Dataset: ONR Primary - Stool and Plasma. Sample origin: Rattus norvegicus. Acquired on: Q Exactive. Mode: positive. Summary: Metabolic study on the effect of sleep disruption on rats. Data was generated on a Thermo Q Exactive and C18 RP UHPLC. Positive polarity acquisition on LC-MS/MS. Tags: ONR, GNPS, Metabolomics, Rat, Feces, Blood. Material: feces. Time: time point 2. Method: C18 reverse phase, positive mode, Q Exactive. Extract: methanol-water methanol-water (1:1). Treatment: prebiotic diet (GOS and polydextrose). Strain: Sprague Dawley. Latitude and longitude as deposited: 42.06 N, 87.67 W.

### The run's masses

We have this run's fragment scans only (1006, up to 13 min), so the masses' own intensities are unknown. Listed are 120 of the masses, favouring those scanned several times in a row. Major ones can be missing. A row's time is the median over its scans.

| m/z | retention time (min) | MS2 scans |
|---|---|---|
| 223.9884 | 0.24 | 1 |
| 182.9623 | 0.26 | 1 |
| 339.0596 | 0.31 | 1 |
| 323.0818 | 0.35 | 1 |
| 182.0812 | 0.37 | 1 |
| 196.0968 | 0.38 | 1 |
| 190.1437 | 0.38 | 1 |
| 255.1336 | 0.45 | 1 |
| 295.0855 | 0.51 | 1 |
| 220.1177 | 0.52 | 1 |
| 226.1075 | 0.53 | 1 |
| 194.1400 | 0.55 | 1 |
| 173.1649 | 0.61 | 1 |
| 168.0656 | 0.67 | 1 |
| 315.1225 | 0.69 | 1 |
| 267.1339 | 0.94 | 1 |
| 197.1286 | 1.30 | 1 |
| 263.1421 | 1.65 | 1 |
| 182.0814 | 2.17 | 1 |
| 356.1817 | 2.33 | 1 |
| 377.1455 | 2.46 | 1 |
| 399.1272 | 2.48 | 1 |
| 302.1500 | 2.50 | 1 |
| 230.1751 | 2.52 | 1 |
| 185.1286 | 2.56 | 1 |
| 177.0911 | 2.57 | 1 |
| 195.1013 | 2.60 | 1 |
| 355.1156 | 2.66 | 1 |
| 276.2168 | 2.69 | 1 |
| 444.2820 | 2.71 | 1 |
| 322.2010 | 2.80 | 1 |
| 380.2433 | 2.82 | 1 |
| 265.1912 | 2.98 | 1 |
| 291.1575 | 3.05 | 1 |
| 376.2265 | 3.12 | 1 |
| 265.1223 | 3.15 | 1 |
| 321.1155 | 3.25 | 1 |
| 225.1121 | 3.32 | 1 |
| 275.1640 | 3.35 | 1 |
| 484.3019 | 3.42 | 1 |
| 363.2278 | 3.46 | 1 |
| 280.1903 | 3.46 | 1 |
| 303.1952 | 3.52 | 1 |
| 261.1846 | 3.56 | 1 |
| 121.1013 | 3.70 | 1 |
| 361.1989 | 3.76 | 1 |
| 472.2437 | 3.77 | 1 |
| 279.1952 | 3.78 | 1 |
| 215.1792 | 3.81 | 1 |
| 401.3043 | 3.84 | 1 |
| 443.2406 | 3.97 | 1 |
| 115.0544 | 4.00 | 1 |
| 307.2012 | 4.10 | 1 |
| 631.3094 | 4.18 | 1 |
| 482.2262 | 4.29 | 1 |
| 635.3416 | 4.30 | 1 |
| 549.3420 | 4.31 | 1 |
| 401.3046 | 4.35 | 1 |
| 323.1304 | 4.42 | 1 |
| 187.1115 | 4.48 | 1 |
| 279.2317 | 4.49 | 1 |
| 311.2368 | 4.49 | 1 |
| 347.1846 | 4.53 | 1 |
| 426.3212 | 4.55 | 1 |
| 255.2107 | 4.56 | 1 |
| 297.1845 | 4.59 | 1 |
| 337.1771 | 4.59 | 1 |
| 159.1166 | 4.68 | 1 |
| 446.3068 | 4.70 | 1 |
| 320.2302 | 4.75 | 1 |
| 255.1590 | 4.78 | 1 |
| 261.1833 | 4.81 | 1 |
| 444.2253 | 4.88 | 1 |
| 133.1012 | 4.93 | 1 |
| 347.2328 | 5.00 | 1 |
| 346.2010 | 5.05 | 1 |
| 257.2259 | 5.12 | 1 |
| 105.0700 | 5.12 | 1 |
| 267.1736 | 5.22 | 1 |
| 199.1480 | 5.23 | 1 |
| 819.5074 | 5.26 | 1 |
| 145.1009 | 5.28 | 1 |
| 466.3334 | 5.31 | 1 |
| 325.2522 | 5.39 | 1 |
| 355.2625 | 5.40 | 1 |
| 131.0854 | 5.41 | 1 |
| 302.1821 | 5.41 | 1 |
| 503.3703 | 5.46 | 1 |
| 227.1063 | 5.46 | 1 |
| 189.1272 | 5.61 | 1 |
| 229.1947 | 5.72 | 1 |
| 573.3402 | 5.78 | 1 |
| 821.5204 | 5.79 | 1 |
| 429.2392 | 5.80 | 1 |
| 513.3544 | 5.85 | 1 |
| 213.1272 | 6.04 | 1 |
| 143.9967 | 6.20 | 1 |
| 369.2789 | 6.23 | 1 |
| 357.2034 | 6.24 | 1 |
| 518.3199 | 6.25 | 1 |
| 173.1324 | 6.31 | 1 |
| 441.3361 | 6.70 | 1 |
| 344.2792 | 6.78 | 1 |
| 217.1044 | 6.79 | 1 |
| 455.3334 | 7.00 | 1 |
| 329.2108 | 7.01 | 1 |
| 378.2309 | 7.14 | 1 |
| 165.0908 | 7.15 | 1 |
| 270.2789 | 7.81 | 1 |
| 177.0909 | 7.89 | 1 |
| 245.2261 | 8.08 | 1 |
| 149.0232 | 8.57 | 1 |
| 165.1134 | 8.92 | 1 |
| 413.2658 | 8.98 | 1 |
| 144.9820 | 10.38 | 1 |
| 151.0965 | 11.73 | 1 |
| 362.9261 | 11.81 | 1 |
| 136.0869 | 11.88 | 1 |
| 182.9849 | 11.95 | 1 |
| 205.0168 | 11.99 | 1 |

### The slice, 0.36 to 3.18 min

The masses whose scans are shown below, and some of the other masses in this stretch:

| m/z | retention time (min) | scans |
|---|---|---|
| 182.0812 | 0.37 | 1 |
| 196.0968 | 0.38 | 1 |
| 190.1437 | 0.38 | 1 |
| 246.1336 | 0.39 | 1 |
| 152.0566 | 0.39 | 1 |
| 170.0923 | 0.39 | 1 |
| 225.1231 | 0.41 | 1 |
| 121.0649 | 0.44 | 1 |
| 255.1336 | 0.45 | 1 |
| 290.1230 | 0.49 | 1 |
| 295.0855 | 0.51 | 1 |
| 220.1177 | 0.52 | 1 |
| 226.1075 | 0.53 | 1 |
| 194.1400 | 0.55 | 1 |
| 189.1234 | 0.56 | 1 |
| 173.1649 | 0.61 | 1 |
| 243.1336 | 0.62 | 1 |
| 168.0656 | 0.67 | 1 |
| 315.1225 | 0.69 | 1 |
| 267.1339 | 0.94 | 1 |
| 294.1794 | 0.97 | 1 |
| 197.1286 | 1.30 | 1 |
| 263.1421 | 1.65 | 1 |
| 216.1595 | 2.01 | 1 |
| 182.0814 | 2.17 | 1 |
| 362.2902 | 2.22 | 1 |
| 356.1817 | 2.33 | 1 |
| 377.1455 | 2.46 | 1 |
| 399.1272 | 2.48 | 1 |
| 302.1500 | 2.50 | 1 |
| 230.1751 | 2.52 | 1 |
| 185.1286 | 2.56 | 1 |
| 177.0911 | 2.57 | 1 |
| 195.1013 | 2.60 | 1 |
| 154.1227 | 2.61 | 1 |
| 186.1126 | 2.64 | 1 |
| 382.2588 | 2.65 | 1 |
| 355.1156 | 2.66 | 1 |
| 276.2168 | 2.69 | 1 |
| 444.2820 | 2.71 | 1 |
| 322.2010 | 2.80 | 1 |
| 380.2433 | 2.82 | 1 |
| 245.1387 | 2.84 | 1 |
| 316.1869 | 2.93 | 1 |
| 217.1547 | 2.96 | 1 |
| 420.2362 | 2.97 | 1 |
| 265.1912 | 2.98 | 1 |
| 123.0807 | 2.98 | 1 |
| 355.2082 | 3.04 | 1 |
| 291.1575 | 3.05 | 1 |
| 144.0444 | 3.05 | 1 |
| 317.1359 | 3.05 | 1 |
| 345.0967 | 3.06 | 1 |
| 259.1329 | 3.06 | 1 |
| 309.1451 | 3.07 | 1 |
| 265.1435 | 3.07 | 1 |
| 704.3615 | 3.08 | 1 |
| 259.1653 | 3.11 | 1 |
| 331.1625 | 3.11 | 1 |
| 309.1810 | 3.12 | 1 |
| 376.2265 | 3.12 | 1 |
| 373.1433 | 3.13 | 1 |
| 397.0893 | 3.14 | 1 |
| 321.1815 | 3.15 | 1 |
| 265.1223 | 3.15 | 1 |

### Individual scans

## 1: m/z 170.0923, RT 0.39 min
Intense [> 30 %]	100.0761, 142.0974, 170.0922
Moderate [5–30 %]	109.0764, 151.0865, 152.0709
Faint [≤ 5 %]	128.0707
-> Ion C7H12N3O2+, likely [M+H]+ of C7H11N3O2; structure open.
Candidates for C7H11N3O2 [M+H]+, with the chance of each:
- 5-ethyl-2-imino-5-methyl-1,3-diazinane-4,6-dione, CCC1(C)C(=O)NC(=N)NC1=O, p=0.25
- none of these, p=0.75
Annotated peaks:
- 170.0922 = precursor
- 142.0974 = C6H12N3O+ (CO lost)
- 128.0707 = C6H10NO2+ (CH2N2 lost)
- 109.0764 = C6H9N2+ (CH3NO2 lost)
- 100.0761 = C5H10NO+ (C2H2N2O lost)

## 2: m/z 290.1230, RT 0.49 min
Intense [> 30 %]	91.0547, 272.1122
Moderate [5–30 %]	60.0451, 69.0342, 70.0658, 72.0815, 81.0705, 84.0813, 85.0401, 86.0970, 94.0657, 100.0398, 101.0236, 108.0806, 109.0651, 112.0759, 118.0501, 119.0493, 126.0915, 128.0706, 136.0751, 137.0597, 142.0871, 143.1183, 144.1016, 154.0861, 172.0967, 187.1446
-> Ion C12H20NO7+, likely [M+H]+ of C12H19NO7; structure open.
Annotated peaks:
- 172.0967 = C8H14NO3+ (C4H6O4 lost)
- 154.0861 = C8H12NO2+ (C4H8O5 lost)
- 144.1016 = C7H14NO2+ (C5H6O5 lost)
- 142.0871 = C7H12NO2+ (C5H8O5 lost)
- 137.0597 = C8H9O2+ (C4H11NO5 lost)
- 136.0751 = C8H10NO+ (C4H10O6 lost)
- 128.0706 = C6H10NO2+ (C6H10O5 lost)
- 126.0915 = C7H12NO+ (C5H8O6 lost)
- 119.0493 = C8H7O+
- 118.0501 = C4H8NO3+ (C8H12O4 lost)
- 112.0759 = C6H10NO+ (C6H10O6 lost)
- 109.0651 = C7H9O+ (C5H11NO6 lost)
- 108.0806 = C7H10N+ (C5H10O7 lost)
- 101.0236 = C4H5O3+ (C8H15NO4 lost)
- 100.0398 = C4H6NO2+ (C8H14O5 lost)
- 94.0657 = C6H8N+ (C6H12O7 lost)
- 91.0547 = C7H7+ (C5H13NO7 lost)
- 86.0970 = C5H12N+
- 84.0813 = C5H10N+
- 81.0705 = C6H9+
- 72.0815 = C4H10N+
- 70.0658 = C4H8N+
- 69.0342 = C4H5O+
- 60.0451 = C2H6NO+

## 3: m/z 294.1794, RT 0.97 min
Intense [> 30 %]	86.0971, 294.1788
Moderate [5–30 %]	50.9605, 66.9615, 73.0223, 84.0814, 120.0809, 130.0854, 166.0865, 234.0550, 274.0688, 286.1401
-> Tentative composition C13H25N3NaO3+. This ion alone may not settle the call.
Annotated peaks:
- 294.1788 = precursor
- 166.0865 = C9H12NO2+
- 130.0854 = C6H12NO2+ (C7H13N2NaO lost)
- 120.0809 = C8H10N+
- 86.0971 = C5H12N+
- 84.0814 = C5H10N+

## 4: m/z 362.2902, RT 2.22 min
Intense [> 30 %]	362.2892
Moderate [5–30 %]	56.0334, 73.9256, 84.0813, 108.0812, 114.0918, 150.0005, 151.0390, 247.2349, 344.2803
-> Tentative composition C19H40NO5+.
Annotated peaks:
- 362.2892 = precursor
- 344.2803 = C19H38NO4+ (H2O lost)
- 114.0918 = C6H12NO+
- 108.0812 = C7H10N+
- 84.0813 = C5H10N+

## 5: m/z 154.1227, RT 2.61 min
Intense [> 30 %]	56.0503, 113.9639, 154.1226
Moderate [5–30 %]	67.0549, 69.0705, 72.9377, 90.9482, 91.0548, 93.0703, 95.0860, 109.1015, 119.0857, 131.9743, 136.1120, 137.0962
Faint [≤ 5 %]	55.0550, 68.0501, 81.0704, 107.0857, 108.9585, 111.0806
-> Composition C9H16NO+; not identified further.
Annotated peaks:
- 154.1226 = precursor
- 137.0962 = C9H13O+ (NH3 lost)
- 136.1120 = C9H14N+ (H2O lost)
- 119.0857 = C9H11+ (H2O + NH3 lost)
- 111.0806 = C7H11O+ (C2H5N lost)
- 109.1015 = C8H13+ (CH3NO lost)
- 107.0857 = C8H11+ (CH5NO lost)
- 95.0860 = C7H11+ (C2H5NO lost)
- 93.0703 = C7H9+ (C2H7NO lost)
- 91.0548 = C7H7+
- 81.0704 = C6H9+ (C3H7NO lost)
- 69.0705 = C5H9+ (C4H7NO lost)
- 68.0501 = C4H6N+ (C5H10O lost)
- 67.0549 = C5H7+ (C4H9NO lost)
- 56.0503 = C3H6N+ (C6H10O lost)
- 55.0550 = C4H7+ (C5H9NO lost)

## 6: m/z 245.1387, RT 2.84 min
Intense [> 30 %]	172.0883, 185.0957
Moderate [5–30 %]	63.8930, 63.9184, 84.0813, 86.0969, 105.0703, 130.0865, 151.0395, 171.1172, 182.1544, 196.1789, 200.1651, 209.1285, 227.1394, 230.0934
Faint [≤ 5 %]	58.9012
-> Fragments with one fitting formula: 86.0969 C5H12N+, 84.0813 C5H10N+. Formula: undetermined. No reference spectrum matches.

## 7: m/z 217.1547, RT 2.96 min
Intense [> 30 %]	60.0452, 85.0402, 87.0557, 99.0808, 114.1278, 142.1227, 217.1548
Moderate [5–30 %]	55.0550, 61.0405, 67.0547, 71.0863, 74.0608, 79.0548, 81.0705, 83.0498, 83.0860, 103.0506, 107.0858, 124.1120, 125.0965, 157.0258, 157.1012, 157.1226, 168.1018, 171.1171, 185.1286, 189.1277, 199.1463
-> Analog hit: prima-1 | O=C1C2CCN(CC2)C1(CO)CO | [M+NH4]+ | delta +14.0157 | +CH2. (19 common, 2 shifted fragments) Ion C10H21N2O3+, neutral C10H17NO3. Most simply one more CH2 (methylated form or homolog), position undetermined. Treat the relationship as a lead only.
Annotated peaks:
- 217.1548 = precursor
- 185.1286 = C9H17N2O2+ (CH4O lost)
- 168.1018 = C9H14NO2+
- 157.1226 = C9H17O2+ (CH4N2O lost)
- 142.1227 = C8H16NO+ (C2H5NO2 lost)
- 125.0965 = C8H13O+ (C2H8N2O2 lost)
- 124.1120 = C8H14N+ (C2H7NO3 lost)
- 114.1278 = C7H16N+ (C3H5NO3 lost)
- 107.0858 = C8H11+
- 103.0506 = C3H7N2O2+ (C7H14O lost)
- 99.0808 = C6H11O+ (C4H10N2O2 lost)
- 87.0557 = C3H7N2O+ (C7H14O2 lost)
- 85.0402 = C3H5N2O+ (C7H16O2 lost)
- 83.0860 = C6H11+ (C4H10N2O3 lost)
- 83.0498 = C5H7O+ (C5H14N2O2 lost)
- 81.0705 = C6H9+ (C4H12N2O3 lost)
- 79.0548 = C6H7+
- 74.0608 = C3H8NO+ (C7H13NO2 lost)
- 71.0863 = C5H11+ (C5H10N2O3 lost)
- 60.0452 = C2H6NO+ (C8H15NO2 lost)
- 55.0550 = C4H7+ (C6H14N2O3 lost)

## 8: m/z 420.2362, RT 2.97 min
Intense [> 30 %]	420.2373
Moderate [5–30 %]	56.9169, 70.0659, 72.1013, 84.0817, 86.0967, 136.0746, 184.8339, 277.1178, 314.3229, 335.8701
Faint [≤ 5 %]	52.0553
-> Tentative composition C21H35NNaO6+. This ion alone may not settle the call.

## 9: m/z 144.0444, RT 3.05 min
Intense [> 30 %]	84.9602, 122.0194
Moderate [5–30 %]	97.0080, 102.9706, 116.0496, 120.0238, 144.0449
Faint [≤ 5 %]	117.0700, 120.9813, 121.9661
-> Tentative composition C9H6NO+. This scan alone may not settle the call. Some main peaks are unassigned, so the spectrum may be mixed.

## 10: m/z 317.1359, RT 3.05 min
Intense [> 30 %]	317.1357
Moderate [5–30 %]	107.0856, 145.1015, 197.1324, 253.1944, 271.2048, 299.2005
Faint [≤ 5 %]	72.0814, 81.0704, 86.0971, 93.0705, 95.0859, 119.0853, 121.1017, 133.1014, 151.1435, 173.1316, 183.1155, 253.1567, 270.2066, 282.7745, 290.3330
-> Fragments with one fitting formula: 145.1015 C11H13+, 133.1014 C10H13+, 121.1017 C9H13+, 119.0853 C9H11+, 107.0856 C8H11+, 95.0859 C7H11+, 81.0704 C6H9+. Formula: undetermined. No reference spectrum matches.

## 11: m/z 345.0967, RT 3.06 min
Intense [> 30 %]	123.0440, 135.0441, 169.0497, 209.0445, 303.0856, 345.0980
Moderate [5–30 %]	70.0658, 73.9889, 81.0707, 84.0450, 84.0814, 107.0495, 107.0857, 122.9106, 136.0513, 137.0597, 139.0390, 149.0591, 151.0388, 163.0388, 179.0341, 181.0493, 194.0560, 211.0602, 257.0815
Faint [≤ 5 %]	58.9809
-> Fragments with one fitting formula: 169.0497 C8H9O4+, 151.0388 C8H7O3+, 139.0390 C7H7O3+, 123.0440 C7H7O2+, 107.0857 C8H11+, 107.0495 C7H7O+, 84.0450 C4H6NO+. Formula: undetermined. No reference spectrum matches.

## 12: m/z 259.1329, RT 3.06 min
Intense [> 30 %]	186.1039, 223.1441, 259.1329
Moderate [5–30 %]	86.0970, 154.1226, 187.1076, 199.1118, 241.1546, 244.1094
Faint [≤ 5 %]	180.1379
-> Ion C16H19O3+, likely [M+H]+ of C16H18O3; structure open.
Annotated peaks:
- 259.1329 = precursor
- 244.1094 = C15H16O3+•
- 199.1118 = C14H15O+ (C2H4O2 lost)
- 186.1039 = C13H14O+•

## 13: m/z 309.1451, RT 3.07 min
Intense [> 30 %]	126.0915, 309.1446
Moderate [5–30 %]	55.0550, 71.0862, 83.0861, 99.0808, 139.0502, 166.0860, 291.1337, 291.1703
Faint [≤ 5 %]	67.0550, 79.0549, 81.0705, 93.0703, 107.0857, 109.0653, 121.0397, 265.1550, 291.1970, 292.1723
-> Ion C15H21N2O5+, likely [M+H]+ of C15H20N2O5; structure open. This scan alone may not settle the call.
Annotated peaks:
- 309.1446 = precursor
- 291.1337 = C15H19N2O4+ (H2O lost)
- 265.1550 = C14H21N2O3+ (CO2 lost)
- 166.0860 = C9H12NO2+ (C6H9NO3 lost)
- 139.0502 = C6H7N2O2+ (C9H14O3 lost)
- 126.0915 = C7H12NO+ (C8H9NO4 lost)
- 121.0397 = C6H5N2O+ (C9H16O4 lost)
- 109.0653 = C7H9O+
- 107.0857 = C8H11+
- 99.0808 = C6H11O+
- 93.0703 = C7H9+
- 83.0861 = C6H11+
- 81.0705 = C6H9+
- 79.0549 = C6H7+
- 71.0862 = C5H11+
- 67.0550 = C5H7+
- 55.0550 = C4H7+

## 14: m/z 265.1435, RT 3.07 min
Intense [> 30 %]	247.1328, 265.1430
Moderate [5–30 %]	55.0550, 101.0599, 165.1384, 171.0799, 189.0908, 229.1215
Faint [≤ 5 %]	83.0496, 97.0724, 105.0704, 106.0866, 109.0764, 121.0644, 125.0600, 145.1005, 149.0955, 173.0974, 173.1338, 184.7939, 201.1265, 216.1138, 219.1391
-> Composition C15H21O4+; not identified further.
Annotated peaks:
- 265.1430 = precursor
- 247.1328 = C15H19O3+ (H2O lost)
- 219.1391 = C14H19O2+ (CH2O2 lost)
- 189.0908 = C12H13O2+ (C3H8O2 lost)
- 171.0799 = C12H11O+
- 149.0955 = C10H13O+ (C5H8O3 lost)
- 145.1005 = C11H13+ (C4H8O4 lost)
- 125.0600 = C7H9O2+ (C8H12O2 lost)
- 121.0644 = C8H9O+ (C7H12O3 lost)
- 105.0704 = C8H9+ (C7H12O4 lost)
- 101.0599 = C5H9O2+ (C10H12O2 lost)
- 83.0496 = C5H7O+ (C10H14O3 lost)
- 55.0550 = C4H7+

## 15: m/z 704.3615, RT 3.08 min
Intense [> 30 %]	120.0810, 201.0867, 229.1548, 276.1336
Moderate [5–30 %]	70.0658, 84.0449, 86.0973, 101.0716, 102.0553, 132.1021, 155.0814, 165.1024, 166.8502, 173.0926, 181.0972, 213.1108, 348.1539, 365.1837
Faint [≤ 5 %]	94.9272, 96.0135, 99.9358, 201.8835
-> Composition C33H50N7O10+; not identified further. Class: Polypeptides.
Annotated peaks:
- 276.1336 = C12H16N6O2+•
- 229.1548 = C11H21N2O3+
- 201.0867 = C8H13N2O4+
- 181.0972 = C9H13N2O2+
- 173.0926 = C7H13N2O3+
- 165.1024 = C9H13N2O+
- 155.0814 = C7H11N2O2+
- 132.1021 = C6H14NO2+
- 120.0810 = C8H10N+
- 102.0553 = C4H8NO2+
- 101.0716 = C4H9N2O+
- 86.0973 = C5H12N+
- 84.0449 = C4H6NO+
- 70.0658 = C4H8N+

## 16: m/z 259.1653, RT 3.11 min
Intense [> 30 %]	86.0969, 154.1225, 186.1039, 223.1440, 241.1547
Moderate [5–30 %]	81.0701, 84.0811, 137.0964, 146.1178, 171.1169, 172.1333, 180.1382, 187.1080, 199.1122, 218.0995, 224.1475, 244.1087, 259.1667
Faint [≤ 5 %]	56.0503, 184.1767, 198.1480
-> Composition C12H23N2O4+; not identified further.
Annotated peaks:
- 259.1667 = precursor
- 241.1547 = C12H21N2O3+ (H2O lost)
- 223.1440 = C12H19N2O2+ (2 H2O lost)
- 180.1382 = C11H18NO+ (CH5NO3 lost)
- 172.1333 = C9H18NO2+ (C3H5NO2 lost)
- 154.1225 = C9H16NO+ (C3H7NO3 lost)
- 146.1178 = C7H16NO2+ (C5H7NO2 lost)
- 137.0964 = C9H13O+ (C3H10N2O3 lost)
- 86.0969 = C5H12N+ (C7H11NO4 lost)
- 84.0811 = C5H10N+ (C7H13NO4 lost)
- 81.0701 = C6H9+ (C6H14N2O4 lost)
- 56.0503 = C3H6N+

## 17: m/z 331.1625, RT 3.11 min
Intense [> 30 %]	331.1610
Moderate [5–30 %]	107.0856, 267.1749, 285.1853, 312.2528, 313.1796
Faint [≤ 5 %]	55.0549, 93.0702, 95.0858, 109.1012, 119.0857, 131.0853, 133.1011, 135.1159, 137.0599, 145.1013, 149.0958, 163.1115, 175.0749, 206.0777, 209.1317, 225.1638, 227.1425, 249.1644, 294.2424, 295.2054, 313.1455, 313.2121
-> Fragments with one fitting formula: 163.1115 C11H15O+, 149.0958 C10H13O+, 145.1013 C11H13+, 137.0599 C8H9O2+, 133.1011 C10H13+, 131.0853 C10H11+, 119.0857 C9H11+, 109.1012 C8H13+, 107.0856 C8H11+, 95.0858 C7H11+, 93.0702 C7H9+. Formula: undetermined. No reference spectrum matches.

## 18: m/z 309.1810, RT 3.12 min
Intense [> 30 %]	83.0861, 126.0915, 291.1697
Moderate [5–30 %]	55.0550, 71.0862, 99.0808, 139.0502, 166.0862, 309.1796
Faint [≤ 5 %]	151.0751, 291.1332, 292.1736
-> Candidate ion formulas, none certain: C16H25N2O4+, score 0.87. If right, neutral C16H24N2O4, [M+H]+. Under C16H25N2O4+: fragments: 291.1697 C16H23N2O3+, 166.0862 C9H12NO2+, 151.0751 C9H11O2+, 139.0502 C6H7N2O2+, 126.0915 C7H12NO+, 99.0808 C6H11O+, 83.0861 C6H11+, 71.0862 C5H11+, 55.0550 C4H7+. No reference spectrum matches.

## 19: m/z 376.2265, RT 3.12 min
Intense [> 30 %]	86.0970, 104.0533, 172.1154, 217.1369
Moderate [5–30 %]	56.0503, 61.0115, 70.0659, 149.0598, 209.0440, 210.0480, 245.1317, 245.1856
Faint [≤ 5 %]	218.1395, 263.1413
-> Ion C17H34N3O4S+, likely [M+H]+ of C17H33N3O4S; structure open. Class: Carboxylic acids and derivatives. This scan alone may not settle the call.
Annotated peaks:
- 245.1856 = C12H25N2O3+ (C5H9NOS lost)
- 245.1317 = C11H21N2O2S+ (C6H13NO2 lost)
- 217.1369 = C10H21N2OS+ (C7H13NO3 lost)
- 172.1154 = C9H18NS+
- 149.0598 = C9H9O2+
- 104.0533 = C4H10NS+
- 86.0970 = C5H12N+
- 70.0659 = C4H8N+
- 61.0115 = C2H5S+
- 56.0503 = C3H6N+

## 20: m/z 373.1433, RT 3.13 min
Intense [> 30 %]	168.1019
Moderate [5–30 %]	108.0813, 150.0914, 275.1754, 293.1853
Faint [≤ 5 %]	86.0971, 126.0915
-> Fragments with one fitting formula: 150.0914 C9H12NO+, 108.0813 C7H10N+. Formula: undetermined. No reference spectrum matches.

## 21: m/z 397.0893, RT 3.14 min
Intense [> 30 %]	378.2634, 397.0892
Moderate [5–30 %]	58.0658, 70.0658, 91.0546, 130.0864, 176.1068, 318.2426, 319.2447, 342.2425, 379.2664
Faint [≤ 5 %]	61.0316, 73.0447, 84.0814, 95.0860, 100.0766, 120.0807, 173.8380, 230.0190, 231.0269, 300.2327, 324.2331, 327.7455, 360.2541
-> Fragments with one fitting formula: 130.0864 C6H12NO2+, 120.0807 C8H10N+, 95.0860 C7H11+, 91.0546 C7H7+. Formula: undetermined. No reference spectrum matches.

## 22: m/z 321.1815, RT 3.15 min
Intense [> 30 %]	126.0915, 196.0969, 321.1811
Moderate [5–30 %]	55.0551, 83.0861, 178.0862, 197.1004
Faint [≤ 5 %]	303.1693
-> Tentative composition C17H25N2O4+.
Annotated peaks:
- 321.1811 = precursor
- 196.0969 = C10H14NO3+ (C7H11NO lost)
- 178.0862 = C10H12NO2+ (C7H13NO2 lost)
- 126.0915 = C7H12NO+ (C10H13NO3 lost)
- 83.0861 = C6H11+
- 55.0551 = C4H7+

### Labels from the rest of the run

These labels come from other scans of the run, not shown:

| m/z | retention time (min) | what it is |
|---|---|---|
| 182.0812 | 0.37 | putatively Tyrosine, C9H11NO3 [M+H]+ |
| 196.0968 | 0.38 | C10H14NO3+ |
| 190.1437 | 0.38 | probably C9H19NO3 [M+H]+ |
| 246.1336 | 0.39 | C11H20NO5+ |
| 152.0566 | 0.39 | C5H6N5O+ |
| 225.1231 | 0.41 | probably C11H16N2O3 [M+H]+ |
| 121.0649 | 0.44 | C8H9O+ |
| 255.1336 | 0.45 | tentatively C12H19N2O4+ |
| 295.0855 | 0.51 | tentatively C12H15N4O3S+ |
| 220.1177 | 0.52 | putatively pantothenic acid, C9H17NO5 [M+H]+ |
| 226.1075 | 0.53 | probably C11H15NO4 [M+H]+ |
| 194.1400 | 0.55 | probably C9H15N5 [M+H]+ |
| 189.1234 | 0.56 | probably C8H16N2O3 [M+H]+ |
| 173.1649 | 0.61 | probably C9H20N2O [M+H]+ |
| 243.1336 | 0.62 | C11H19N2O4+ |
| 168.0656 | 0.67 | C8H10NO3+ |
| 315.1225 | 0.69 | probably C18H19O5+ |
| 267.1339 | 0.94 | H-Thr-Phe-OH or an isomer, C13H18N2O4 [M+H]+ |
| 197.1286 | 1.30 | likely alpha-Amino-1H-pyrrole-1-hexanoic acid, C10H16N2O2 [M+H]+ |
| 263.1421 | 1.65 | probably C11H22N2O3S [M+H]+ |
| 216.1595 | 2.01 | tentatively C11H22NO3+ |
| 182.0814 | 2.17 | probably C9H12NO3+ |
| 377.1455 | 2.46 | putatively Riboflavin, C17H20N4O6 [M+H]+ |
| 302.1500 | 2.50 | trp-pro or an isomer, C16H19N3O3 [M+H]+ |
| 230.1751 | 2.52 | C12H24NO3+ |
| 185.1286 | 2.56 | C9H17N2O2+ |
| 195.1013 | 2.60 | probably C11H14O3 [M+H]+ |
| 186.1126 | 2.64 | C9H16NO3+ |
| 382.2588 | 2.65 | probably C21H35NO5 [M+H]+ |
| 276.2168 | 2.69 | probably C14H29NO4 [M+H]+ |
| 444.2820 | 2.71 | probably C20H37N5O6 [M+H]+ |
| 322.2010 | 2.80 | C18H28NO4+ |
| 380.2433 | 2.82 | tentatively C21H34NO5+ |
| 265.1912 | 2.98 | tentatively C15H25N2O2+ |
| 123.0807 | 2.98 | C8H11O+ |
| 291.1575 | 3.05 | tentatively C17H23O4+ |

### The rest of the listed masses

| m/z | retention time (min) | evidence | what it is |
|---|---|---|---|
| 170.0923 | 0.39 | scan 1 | probably C7H11N3O2 [M+H]+ |
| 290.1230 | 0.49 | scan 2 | probably C12H19NO7 [M+H]+ |
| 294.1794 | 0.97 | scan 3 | tentatively C13H25N3NaO3+ |
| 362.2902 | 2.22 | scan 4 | tentatively C19H40NO5+ |
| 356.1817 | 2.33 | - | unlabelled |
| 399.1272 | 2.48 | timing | probably [M+Na]+ of the molecule that gives 377.1455 (putatively Riboflavin) |
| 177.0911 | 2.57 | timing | probably [M+H-H2O]+ of the molecule that gives 195.1013 (C11H14O3) |
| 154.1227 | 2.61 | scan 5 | C9H16NO+ |
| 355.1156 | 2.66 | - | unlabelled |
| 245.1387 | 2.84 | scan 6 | unlabelled |
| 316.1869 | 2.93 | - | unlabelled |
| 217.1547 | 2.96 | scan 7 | probably C10H17NO3 [M+NH4]+ |
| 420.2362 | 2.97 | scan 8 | tentatively C21H35NNaO6+ |
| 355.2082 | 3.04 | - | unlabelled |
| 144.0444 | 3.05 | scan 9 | tentatively C9H6NO+ (the spectrum may be mixed) |
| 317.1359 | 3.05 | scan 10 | unlabelled |
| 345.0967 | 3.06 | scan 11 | unlabelled |
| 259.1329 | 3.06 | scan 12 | probably C16H18O3 [M+H]+ |
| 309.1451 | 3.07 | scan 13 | probably C15H20N2O5 [M+H]+ |
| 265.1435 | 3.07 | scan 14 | C15H21O4+ |
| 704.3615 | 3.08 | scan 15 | C33H50N7O10+ |
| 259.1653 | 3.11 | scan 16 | C12H23N2O4+ |
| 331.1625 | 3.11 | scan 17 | unlabelled |
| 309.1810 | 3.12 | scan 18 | unlabelled |
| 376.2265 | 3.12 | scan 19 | probably C17H33N3O4S [M+H]+ |
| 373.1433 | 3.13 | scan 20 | unlabelled |
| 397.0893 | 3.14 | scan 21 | unlabelled |
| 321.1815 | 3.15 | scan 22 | tentatively C17H25N2O4+ |
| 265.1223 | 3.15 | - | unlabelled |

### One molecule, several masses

- At 2.46 min, 2 masses probably come from one molecule, putatively Riboflavin (C17H20N4O6): 377.1455 [M+H]+ and 399.1272 [M+Na]+.
- At 2.60 min, 2 masses probably come from one molecule, C11H14O3: 195.1013 [M+H]+ and 177.0911 [M+H-H2O]+.